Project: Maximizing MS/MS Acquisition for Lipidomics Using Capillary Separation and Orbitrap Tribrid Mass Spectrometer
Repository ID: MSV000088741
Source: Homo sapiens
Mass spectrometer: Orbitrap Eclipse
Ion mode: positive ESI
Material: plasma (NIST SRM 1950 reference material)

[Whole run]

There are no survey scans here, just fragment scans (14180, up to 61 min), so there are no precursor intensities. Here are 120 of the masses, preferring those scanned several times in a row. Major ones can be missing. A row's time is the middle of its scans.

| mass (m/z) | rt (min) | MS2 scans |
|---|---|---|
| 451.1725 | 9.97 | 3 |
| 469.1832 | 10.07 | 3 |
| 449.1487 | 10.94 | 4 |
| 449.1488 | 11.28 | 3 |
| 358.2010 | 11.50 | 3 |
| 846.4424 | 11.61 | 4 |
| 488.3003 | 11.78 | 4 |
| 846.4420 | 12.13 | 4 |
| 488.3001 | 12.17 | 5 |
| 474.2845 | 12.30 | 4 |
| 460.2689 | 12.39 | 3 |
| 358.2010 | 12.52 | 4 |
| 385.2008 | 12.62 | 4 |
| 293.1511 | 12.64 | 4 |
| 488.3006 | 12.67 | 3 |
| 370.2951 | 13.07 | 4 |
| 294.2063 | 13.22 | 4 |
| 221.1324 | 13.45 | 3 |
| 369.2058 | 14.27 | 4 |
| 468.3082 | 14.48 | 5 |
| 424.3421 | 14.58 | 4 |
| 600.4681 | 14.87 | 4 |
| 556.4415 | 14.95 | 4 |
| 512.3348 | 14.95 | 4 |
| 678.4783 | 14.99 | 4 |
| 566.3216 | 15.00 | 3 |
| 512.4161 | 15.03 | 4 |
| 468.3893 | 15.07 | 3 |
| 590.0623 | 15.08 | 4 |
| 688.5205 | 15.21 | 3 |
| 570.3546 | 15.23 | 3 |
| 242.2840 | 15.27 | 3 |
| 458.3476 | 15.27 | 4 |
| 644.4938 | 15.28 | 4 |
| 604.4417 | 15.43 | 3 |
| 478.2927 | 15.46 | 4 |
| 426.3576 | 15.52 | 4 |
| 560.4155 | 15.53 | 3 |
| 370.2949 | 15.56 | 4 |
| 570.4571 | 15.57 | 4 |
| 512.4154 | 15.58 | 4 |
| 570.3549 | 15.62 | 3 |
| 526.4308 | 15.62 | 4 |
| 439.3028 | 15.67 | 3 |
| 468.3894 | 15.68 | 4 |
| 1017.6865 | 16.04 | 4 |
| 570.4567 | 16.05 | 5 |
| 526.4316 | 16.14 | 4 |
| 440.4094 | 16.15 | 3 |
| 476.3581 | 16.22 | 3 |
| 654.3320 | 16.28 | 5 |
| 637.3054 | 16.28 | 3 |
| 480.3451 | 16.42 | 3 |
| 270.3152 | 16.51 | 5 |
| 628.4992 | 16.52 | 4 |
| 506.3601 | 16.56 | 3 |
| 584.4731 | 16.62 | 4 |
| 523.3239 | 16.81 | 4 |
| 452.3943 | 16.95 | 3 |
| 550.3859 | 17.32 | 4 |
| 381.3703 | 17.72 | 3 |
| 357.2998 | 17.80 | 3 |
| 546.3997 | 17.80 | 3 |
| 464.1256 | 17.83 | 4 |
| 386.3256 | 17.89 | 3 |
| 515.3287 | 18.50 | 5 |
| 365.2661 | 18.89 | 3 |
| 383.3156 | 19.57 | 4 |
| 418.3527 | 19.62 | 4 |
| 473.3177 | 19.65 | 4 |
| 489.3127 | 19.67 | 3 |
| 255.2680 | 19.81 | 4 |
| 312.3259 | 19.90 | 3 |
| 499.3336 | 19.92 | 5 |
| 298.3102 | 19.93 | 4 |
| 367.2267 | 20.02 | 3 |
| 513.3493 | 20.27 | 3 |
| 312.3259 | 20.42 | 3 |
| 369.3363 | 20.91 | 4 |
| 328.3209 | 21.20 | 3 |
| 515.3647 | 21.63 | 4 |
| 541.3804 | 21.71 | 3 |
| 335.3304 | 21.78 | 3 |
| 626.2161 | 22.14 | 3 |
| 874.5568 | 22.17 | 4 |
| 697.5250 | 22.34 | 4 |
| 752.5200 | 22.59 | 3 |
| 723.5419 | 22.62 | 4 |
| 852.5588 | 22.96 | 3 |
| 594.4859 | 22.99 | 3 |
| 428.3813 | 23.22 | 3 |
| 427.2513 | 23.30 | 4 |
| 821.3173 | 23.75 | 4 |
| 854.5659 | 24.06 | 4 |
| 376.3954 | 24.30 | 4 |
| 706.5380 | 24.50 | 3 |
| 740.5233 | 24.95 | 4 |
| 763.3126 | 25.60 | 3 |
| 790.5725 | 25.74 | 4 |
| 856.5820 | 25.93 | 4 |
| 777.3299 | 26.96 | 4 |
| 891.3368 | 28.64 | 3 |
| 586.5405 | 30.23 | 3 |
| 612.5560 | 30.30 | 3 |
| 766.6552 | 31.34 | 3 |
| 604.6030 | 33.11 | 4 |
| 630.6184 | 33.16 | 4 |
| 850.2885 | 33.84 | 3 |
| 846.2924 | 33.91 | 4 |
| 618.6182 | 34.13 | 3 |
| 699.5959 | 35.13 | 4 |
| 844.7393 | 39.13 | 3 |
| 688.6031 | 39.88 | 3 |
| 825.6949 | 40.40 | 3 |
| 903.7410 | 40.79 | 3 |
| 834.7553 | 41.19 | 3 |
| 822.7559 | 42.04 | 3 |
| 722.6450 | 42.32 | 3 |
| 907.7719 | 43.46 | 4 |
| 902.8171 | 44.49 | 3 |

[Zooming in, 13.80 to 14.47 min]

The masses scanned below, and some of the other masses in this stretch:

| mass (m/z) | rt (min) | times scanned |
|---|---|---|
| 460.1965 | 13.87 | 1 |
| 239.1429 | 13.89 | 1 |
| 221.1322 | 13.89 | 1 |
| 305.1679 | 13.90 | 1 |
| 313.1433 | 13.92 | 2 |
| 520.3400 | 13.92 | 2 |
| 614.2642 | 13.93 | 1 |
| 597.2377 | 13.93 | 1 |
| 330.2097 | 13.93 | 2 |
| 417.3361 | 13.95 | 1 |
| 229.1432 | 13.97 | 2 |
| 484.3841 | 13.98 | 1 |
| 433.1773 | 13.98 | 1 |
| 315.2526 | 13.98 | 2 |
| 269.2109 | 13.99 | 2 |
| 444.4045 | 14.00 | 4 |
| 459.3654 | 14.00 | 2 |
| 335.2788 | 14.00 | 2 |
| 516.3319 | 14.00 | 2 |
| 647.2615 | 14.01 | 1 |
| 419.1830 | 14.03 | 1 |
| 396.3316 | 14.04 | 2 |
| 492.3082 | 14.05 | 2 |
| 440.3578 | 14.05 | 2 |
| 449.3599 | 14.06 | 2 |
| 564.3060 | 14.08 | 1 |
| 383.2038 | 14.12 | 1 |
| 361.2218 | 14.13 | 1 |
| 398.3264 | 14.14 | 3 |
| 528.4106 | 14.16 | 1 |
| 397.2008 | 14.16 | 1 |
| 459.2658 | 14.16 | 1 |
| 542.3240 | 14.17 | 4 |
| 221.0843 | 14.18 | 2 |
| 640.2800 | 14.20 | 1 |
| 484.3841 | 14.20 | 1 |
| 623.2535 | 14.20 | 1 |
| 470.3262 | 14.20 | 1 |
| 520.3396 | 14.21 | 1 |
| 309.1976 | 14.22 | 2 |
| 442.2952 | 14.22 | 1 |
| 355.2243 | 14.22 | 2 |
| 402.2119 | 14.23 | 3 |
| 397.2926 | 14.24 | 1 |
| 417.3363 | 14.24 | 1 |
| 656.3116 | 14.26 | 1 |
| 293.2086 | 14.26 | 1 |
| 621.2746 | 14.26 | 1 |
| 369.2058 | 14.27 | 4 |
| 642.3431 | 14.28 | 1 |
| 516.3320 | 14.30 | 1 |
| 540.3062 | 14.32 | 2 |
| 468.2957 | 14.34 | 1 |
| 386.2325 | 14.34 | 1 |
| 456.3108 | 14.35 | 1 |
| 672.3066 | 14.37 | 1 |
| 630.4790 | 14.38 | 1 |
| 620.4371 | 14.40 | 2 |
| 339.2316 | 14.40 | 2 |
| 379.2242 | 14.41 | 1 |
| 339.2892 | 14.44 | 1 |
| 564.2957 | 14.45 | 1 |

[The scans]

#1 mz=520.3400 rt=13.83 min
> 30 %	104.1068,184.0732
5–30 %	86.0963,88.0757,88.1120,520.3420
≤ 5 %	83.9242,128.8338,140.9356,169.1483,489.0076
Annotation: LPC 18:2, C26H50NO7P, [M+H]+; lysophosphatidylcholine by its class-specific fragments. The chain is known only by its carbons and double bonds.
Peaks: 520.3420 C26H51NO7P+ precursor | 184.0732 C5H15NO4P+ | 104.1068 C5H14NO+ | 88.1120 C5H14N+ | 88.0757 C4H10NO+ | 86.0963 C5H12N+

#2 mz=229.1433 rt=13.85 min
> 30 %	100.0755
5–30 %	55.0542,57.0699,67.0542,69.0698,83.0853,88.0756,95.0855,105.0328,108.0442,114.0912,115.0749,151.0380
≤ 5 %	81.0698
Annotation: Best ion formula, uncertain: C12H21O4+. Another ion of the same compound would help confirm this. Some main peaks are unassigned, so the spectrum may be mixed.

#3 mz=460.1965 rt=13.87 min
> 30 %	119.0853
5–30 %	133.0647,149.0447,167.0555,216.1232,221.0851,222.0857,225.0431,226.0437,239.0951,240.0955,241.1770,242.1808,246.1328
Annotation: Small ions: 167.0555 C6H7N4O2+, 119.0853 C9H11+. Formula: undetermined. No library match.

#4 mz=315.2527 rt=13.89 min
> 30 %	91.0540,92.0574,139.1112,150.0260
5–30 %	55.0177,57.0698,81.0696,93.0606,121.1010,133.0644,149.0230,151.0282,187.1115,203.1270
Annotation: Best ion formula, uncertain: C18H35O4+. This scan alone may not settle the call.
Peaks: 203.1270 C10H19O4+ (C8H16 lost) | 139.1112 C9H15O+ (C9H20O3 lost) | 133.0644 C9H9O+ | 121.1010 C9H13+ | 91.0540 C7H7+ | 81.0696 C6H9+ | 57.0698 C4H9+ | 55.0177 C3H3O+

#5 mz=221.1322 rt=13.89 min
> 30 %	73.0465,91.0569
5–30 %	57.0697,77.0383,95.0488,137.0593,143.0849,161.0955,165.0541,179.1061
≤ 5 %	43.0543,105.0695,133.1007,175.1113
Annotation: Best ion formula, uncertain: C17H17+. Some main peaks are unassigned, so the spectrum may be mixed.

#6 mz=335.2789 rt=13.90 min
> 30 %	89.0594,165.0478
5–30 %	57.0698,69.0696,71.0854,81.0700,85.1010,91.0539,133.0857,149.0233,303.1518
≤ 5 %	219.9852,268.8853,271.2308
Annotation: Ion C18H39O5+, likely [M+H]+ of C18H38O5; structure open.

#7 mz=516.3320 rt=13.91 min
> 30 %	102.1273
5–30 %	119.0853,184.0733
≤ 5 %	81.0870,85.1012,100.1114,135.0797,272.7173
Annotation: Tentative formulas, best first: C30H46NO6+, score 0.85. Under C30H46NO6+: fragments: 135.0797 C9H11O+, 119.0853 C9H11+, 102.1273 C6H16N+. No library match.

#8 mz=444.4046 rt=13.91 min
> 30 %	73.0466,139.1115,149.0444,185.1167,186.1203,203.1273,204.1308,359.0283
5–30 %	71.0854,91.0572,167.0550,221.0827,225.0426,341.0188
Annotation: Ion C26H54NO4+, likely [M+NH4]+ of C26H50O4; structure open. Some main peaks are unassigned, so the spectrum may be mixed.

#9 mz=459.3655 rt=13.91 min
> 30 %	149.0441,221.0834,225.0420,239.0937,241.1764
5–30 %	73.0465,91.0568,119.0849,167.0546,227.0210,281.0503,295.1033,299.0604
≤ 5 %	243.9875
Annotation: Small ions: 149.0441 C5H9O5+, 119.0849 C9H11+. Formula: undetermined. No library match.

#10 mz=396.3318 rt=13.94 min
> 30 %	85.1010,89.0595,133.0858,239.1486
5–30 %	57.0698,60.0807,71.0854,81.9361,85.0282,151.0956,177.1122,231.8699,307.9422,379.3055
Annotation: Ion C20H46NO6+, likely [M+NH4]+ of C20H42O6; structure open. Class: Organooxygen compounds.
Peaks: 379.3055 C20H43O6+ (NH3 lost) | 239.1486 C10H23O6+ (C10H23N lost) | 177.1122 C8H17O4+ | 151.0956 C6H15O4+ | 133.0858 C6H13O3+ | 89.0595 C4H9O2+ | 85.1010 C6H13+ | 85.0282 C4H5O2+ | 71.0854 C5H11+ | 57.0698 C4H9+
Possible structures for C20H42O6 [M+NH4]+ (probability): 2-[2-[2-[2-(2-decoxyethoxy)ethoxy]ethoxy]ethoxy]ethanol, CCCCCCCCCCOCCOCCOCCOCCOCCO, p=0.52 | CCCCC(C)CCCCOCCOCCOCCOCCOCCO, p=0.06 | CCCCCCC(C)CCOCCOCCOCCOCCOCCO, p=0.05 | CC(C)CCCCCCCOCCOCCOCCOCCOCCO, p=0.04 | CCCCCC(C)CCCOCCOCCOCCOCCOCCO, p=0.04 | something else, p=0.29

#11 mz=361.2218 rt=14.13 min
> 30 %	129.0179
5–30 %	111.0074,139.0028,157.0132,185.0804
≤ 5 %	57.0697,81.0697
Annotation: C18H32O7, seen as [M+H]+. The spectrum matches Tributyl citrate, CCCCOC(=O)CC(O)(CC(=O)OCCCC)C(=O)OCCCC (MSI level 2). Stereochemistry is not determined. (Organic acids and derivatives / Carboxylic acids and derivatives).
Peaks: 185.0804 C9H13O4+ (C9H20O3 lost) | 157.0132 C6H5O5+ | 129.0179 C5H5O4+ | 111.0074 C5H3O3+ | 57.0697 C4H9+ from *CCCC

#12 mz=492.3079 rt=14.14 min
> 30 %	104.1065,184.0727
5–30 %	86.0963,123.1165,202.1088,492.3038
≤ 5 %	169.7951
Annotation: lysophosphatidylcholine; LPC 16:2; C24H46NO7P; [M+H]+.
Peaks: 492.3038 C24H47NO7P+ precursor | 184.0727 C5H15NO4P+ | 123.1165 C9H15+ | 104.1065 C5H14NO+ | 86.0963 C5H12N+

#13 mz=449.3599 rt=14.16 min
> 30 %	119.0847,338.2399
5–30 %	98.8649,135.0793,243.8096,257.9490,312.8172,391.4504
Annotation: Ion C26H50NaO4+, likely [M+Na]+ of C26H50O4; structure open. Class: Fatty Acyls. Another ion of the same compound would help confirm this.
Peaks: 135.0793 C9H11O+ | 119.0847 C9H11+

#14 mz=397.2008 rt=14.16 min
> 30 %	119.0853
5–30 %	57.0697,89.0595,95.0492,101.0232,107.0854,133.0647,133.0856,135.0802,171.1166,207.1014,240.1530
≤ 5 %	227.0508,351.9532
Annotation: Composition C24H29O5+; not identified further.
Peaks: 207.1014 C12H15O3+ (C12H14O2 lost) | 171.1166 C13H15+ | 135.0802 C9H11O+ | 133.0647 C9H9O+ | 119.0853 C9H11+ | 107.0854 C8H11+ | 101.0232 C4H5O3+ | 95.0492 C6H7O+ | 57.0697 C4H9+

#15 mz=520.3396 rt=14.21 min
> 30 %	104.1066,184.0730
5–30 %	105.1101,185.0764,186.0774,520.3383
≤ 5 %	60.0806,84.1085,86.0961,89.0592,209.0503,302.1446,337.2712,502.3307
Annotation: LPC 18:2, C26H50NO7P, [M+H]+; lysophosphatidylcholine by its class-specific fragments. The chain is known only by its carbons and double bonds.
Peaks: 520.3383 C26H51NO7P+ precursor | 184.0730 C5H15NO4P+ | 104.1066 C5H14NO+ | 86.0961 C5H12N+

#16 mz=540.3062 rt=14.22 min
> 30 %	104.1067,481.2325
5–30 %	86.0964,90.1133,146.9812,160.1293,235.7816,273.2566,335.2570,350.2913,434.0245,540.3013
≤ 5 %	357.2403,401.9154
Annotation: Ion C26H48NNaO7P+, likely [M+Na]+ of C26H48NO7P; structure open. Class: Glycerophospholipids.
Peaks: 540.3013 C26H48NNaO7P+ precursor | 481.2325 C23H39NaO7P+ (C3H9N lost) | 335.2570 C21H35O3+ | 273.2566 C20H33+ | 146.9812 C2H5NaO4P+ | 104.1067 C5H14NO+ | 86.0964 C5H12N+

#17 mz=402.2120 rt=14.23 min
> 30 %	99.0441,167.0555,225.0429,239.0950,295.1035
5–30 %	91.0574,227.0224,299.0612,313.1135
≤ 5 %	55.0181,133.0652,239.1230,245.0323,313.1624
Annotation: Likely siloxane background ion.

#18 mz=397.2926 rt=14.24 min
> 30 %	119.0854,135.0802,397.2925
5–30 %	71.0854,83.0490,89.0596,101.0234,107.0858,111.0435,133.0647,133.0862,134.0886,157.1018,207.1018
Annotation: Small ions: 135.0802 C9H11O+, 119.0854 C9H11+, 111.0435 C6H7O2+, 107.0858 C8H11+, 101.0234 C4H5O3+, 89.0596 C4H9O2+, 83.0490 C5H7O+, 71.0854 C5H11+. Tentative formulas, best first: C21H42NaO5+, score 0.09. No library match.

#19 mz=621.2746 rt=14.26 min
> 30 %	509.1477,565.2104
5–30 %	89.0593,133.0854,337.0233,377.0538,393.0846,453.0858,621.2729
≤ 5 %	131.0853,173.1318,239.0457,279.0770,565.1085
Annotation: Precursor loses C4H8 to 565.2104. Small ions: 133.0854 C6H13O3+, 89.0593 C4H9O2+. Formula: undetermined. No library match.

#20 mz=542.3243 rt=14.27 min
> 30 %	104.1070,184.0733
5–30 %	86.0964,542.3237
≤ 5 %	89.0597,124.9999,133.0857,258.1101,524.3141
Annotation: [M+H]+ of LPC 20:5, C28H48NO7P (rule-based lipid annotation). The chain is known only by its carbons and double bonds.
Peaks: 542.3237 C28H49NO7P+ precursor | 184.0733 C5H15NO4P+ | 104.1070 C5H14NO+ | 86.0964 C5H12N+

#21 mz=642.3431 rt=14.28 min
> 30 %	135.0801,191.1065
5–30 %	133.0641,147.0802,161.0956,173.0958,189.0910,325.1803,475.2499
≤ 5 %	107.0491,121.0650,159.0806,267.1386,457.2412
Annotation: Tentatively CC(C)(c1ccc(OCC(O)COc2ccc(C(C)(C)c3ccc(OCC4CO4)cc3)cc2)cc1)c1ccc(OCC2CO2)cc1 (C39H44O7, [M+NH4]+). Class: Benzene and substituted derivatives.
Peaks: 475.2499 C33H33NO2+• | 325.1803 C24H23N+• | 191.1065 C12H15O2+ | 189.0910 C12H13O2+ | 173.0958 C12H13O+ | 161.0956 C11H13O+ | 147.0802 C10H11O+ | 135.0801 C9H11O+ | 133.0641 C9H9O+ | 107.0491 C7H7O+
Possible structures for C39H44O7 [M+NH4]+ (probability): CC(C)(c1ccc(OCC(O)COc2ccc(C(C)(C)c3ccc(OCC4CO4)cc3)cc2)cc1)c1ccc(OCC2CO2)cc1, p=0.70 | something else, p=0.30

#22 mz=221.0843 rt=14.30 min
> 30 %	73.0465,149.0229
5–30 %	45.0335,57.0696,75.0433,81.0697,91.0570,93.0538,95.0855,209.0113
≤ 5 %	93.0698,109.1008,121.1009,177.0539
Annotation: Small ions: 95.0855 C7H11+, 93.0538 C3H9O3+, 81.0697 C6H9+, 75.0433 C3H7O2+, 57.0696 C4H9+, 45.0335 C2H5O+. Formula: undetermined. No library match.

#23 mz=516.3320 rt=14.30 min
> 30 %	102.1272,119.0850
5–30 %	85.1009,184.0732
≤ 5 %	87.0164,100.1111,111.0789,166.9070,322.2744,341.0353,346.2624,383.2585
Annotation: Small ions: 119.0850 C9H11+, 102.1272 C6H16N+, 85.1009 C6H13+. Formula: undetermined. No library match.

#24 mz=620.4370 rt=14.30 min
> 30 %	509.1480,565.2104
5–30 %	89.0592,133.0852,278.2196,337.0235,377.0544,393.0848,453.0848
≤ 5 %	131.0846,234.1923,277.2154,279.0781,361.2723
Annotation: Composition C32H62NO10+; not identified further. This scan alone may not settle the call. Some main peaks are unassigned, so the spectrum may be mixed.

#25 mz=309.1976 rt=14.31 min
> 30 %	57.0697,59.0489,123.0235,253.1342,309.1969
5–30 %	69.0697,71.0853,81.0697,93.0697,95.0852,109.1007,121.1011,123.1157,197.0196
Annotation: Precursor loses C4H8 to 253.1342. Small ions: 121.1011 C9H13+, 109.1007 C8H13+, 95.0852 C7H11+, 93.0697 C7H9+, 81.0697 C6H9+, 71.0853 C5H11+, 69.0697 C5H9+, 59.0489 C3H7O+, 57.0697 C4H9+. Formula: undetermined. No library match.

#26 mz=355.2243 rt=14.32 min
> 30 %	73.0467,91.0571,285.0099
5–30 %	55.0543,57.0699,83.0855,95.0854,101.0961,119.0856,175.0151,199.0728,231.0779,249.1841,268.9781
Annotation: Best ion formula, uncertain: C16H36O6P+. The call may need more than this one scan. Some main peaks are unassigned, so the spectrum may be mixed.

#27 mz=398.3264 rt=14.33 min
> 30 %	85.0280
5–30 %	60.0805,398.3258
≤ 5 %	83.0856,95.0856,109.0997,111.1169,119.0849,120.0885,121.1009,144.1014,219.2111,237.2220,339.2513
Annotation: CAR 16:1, C23H43NO4, [M+H]+; acylcarnitine by its class-specific fragments.
Peaks: 398.3258 C23H44NO4+ precursor | 144.1014 C7H14NO2+ | 119.0849 C9H11+ | 85.0280 C4H5O2+ | 60.0805 C3H10N+

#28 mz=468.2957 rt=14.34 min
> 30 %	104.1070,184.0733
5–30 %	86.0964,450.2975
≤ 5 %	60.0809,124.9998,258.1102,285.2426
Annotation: Small ions: 104.1070 C5H14NO+, 86.0964 C5H12N+. Formula: undetermined. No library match.

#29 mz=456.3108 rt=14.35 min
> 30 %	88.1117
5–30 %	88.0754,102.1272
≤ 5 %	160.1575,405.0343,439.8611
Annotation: Tentative formulas, best first: C28H42NO4+, score 0.82. The first would be C28H41NO4 as [M+H]+. Under C28H42NO4+: assigned product ions: 102.1272 C6H16N+, 88.1117 C5H14N+, 88.0754 C4H10NO+. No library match.

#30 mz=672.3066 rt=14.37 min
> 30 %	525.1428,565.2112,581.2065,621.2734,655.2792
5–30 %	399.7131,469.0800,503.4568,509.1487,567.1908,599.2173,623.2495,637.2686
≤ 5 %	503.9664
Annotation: Precursor loses NH3 to 655.2792, H2O + NH3 to 637.2686. Formula: undetermined. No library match.

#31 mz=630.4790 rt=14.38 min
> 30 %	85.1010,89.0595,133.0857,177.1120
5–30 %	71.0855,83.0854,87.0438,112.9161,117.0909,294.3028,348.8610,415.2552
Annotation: [M+NH4]+ of C31H64O11; a weak lead is CCCCCCCCCCCOCCOCCOCCOCCOCCOCCOCCOCCOCCOCCO or something close to it. Class: Organooxygen compounds.
Peaks: 177.1120 C8H17O4+ | 133.0857 C6H13O3+ | 117.0909 C6H13O2+ | 89.0595 C4H9O2+ | 87.0438 C4H7O2+ | 85.1010 C6H13+ | 83.0854 C6H11+ | 71.0855 C5H11+

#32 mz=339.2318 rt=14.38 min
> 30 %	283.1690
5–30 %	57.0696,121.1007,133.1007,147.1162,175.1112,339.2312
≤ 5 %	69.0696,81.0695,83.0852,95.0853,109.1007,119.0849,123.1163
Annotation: Composition C23H31O2+; not identified further.
Peaks: 339.2312 C23H31O2+ precursor | 283.1690 C19H23O2+ (C4H8 lost) | 175.1112 C12H15O+ (C11H16O lost) | 147.1162 C11H15+ (C12H16O2 lost) | 133.1007 C10H13+ | 121.1007 C9H13+ | 109.1007 C8H13+ | 69.0696 C5H9+ | 57.0696 C4H9+

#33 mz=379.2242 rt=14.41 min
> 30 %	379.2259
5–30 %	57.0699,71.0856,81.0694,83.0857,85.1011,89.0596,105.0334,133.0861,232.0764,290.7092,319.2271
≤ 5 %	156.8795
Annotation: Small ions: 133.0861 C6H13O3+, 89.0596 C4H9O2+, 85.1011 C6H13+, 83.0857 C6H11+, 81.0694 C6H9+, 71.0856 C5H11+, 57.0699 C4H9+. Tentative formulas, best first: C18H36O6P+, score 0.48. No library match.

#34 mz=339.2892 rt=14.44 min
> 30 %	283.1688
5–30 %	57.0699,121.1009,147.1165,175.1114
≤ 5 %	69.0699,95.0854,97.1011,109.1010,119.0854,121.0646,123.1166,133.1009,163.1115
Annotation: Composition C21H39O3+; not identified further. Some main peaks are unassigned, so the spectrum may be mixed.

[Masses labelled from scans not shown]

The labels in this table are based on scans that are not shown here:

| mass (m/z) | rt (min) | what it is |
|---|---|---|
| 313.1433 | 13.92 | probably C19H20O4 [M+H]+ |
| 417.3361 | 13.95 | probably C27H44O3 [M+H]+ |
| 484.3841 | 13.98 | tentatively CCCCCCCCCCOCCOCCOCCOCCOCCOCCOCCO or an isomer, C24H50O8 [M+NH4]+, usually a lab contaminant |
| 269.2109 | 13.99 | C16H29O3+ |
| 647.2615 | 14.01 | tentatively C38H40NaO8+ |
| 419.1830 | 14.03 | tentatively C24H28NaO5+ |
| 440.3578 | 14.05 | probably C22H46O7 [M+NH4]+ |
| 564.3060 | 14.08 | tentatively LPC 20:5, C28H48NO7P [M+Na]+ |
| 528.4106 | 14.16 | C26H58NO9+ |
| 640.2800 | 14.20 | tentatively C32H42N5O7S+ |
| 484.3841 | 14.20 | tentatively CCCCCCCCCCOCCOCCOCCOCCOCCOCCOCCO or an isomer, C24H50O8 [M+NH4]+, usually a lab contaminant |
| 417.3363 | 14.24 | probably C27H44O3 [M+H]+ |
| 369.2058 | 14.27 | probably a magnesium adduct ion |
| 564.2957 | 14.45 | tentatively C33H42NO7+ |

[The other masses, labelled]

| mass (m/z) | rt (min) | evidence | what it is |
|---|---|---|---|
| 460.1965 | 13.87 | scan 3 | unassigned |
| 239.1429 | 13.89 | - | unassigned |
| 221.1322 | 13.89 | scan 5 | tentatively C17H17+ (the spectrum may be mixed) |
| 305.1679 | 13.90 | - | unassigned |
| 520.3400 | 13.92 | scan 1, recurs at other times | LPC 18:2, C26H50NO7P [M+H]+ (perhaps background, or a peak's tail) |
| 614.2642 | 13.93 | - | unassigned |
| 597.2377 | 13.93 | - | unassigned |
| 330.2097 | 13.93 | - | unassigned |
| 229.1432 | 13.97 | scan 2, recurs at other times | tentatively C12H21O4+ (the spectrum may be mixed) (perhaps background, or a peak's tail) |
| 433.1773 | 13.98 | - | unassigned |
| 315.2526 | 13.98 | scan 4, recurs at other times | tentatively C18H35O4+ (perhaps background, or a peak's tail) |
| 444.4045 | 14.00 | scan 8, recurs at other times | probably C26H50O4 [M+NH4]+ (the spectrum may be mixed) (perhaps background, or a peak's tail) |
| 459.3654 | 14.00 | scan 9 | unassigned |
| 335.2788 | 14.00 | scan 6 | probably C18H38O5 [M+H]+ |
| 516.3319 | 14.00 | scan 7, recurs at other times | unassigned (perhaps background, or a peak's tail) |
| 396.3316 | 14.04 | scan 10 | probably C20H42O6 [M+NH4]+ |
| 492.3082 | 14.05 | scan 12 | LPC 16:2, C24H46NO7P [M+H]+ |
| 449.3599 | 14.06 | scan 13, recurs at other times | probably C26H50O4 [M+Na]+ (perhaps background, or a peak's tail) |
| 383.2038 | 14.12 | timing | probably [M+Na]+ of the molecule that gives 361.2218 (putatively Tributyl citrate), usually a lab contaminant |
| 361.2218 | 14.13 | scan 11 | putatively Tributyl citrate, C18H32O7 [M+H]+, usually a lab contaminant |
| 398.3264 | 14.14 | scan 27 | CAR 16:1, C23H43NO4 [M+H]+ |
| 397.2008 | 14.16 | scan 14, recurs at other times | C24H29O5+ (perhaps background, or a peak's tail) |
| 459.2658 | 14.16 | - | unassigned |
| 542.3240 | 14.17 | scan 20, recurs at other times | LPC 20:5, C28H48NO7P [M+H]+ (perhaps background, or a peak's tail) |
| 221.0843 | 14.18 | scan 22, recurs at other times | unassigned (perhaps background, or a peak's tail) |
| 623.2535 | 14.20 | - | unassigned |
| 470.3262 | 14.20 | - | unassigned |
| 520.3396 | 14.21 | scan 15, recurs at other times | LPC 18:2, C26H50NO7P [M+H]+ (perhaps background, or a peak's tail) |
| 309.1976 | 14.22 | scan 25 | unassigned |
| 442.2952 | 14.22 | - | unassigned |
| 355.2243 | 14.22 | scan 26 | tentatively C16H36O6P+ (the spectrum may be mixed) |
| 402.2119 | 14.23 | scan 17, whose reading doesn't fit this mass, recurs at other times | unassigned (perhaps background, or a peak's tail) |
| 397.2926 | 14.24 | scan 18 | unassigned |
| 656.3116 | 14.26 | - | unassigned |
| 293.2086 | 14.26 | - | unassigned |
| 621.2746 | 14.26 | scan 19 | unassigned |
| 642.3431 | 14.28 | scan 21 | tentatively CC(C)(c1ccc(OCC(O)COc2ccc(C(C)(C)c3ccc(OCC4CO4)cc3)cc2)cc1)c1ccc(OCC2CO2)cc1, C39H44O7 [M+NH4]+, usually a lab contaminant |
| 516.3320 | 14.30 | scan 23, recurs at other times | unassigned (perhaps background, or a peak's tail) |
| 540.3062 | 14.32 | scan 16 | probably C26H48NO7P [M+Na]+ |
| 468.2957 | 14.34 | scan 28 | unassigned |
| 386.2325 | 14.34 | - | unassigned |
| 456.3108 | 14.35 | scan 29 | unassigned |
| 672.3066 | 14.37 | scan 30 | unassigned |
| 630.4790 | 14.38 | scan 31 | tentatively CCCCCCCCCCCOCCOCCOCCOCCOCCOCCOCCOCCOCCOCCO or an isomer, C31H64O11 [M+NH4]+, usually a lab contaminant |
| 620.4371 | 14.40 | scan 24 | probably C32H62NO10+ (the spectrum may be mixed) |
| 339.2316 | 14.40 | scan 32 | C23H31O2+ |
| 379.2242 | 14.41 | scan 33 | unassigned |
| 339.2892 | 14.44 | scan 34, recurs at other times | probably C21H39O3+ (the spectrum may be mixed) (perhaps background, or a peak's tail) |

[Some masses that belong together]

- At 14.13 min, 2 masses probably come from one molecule, putatively Tributyl citrate (C18H32O7), usually a lab contaminant: 361.2218 [M+H]+ and 383.2038 [M+Na]+.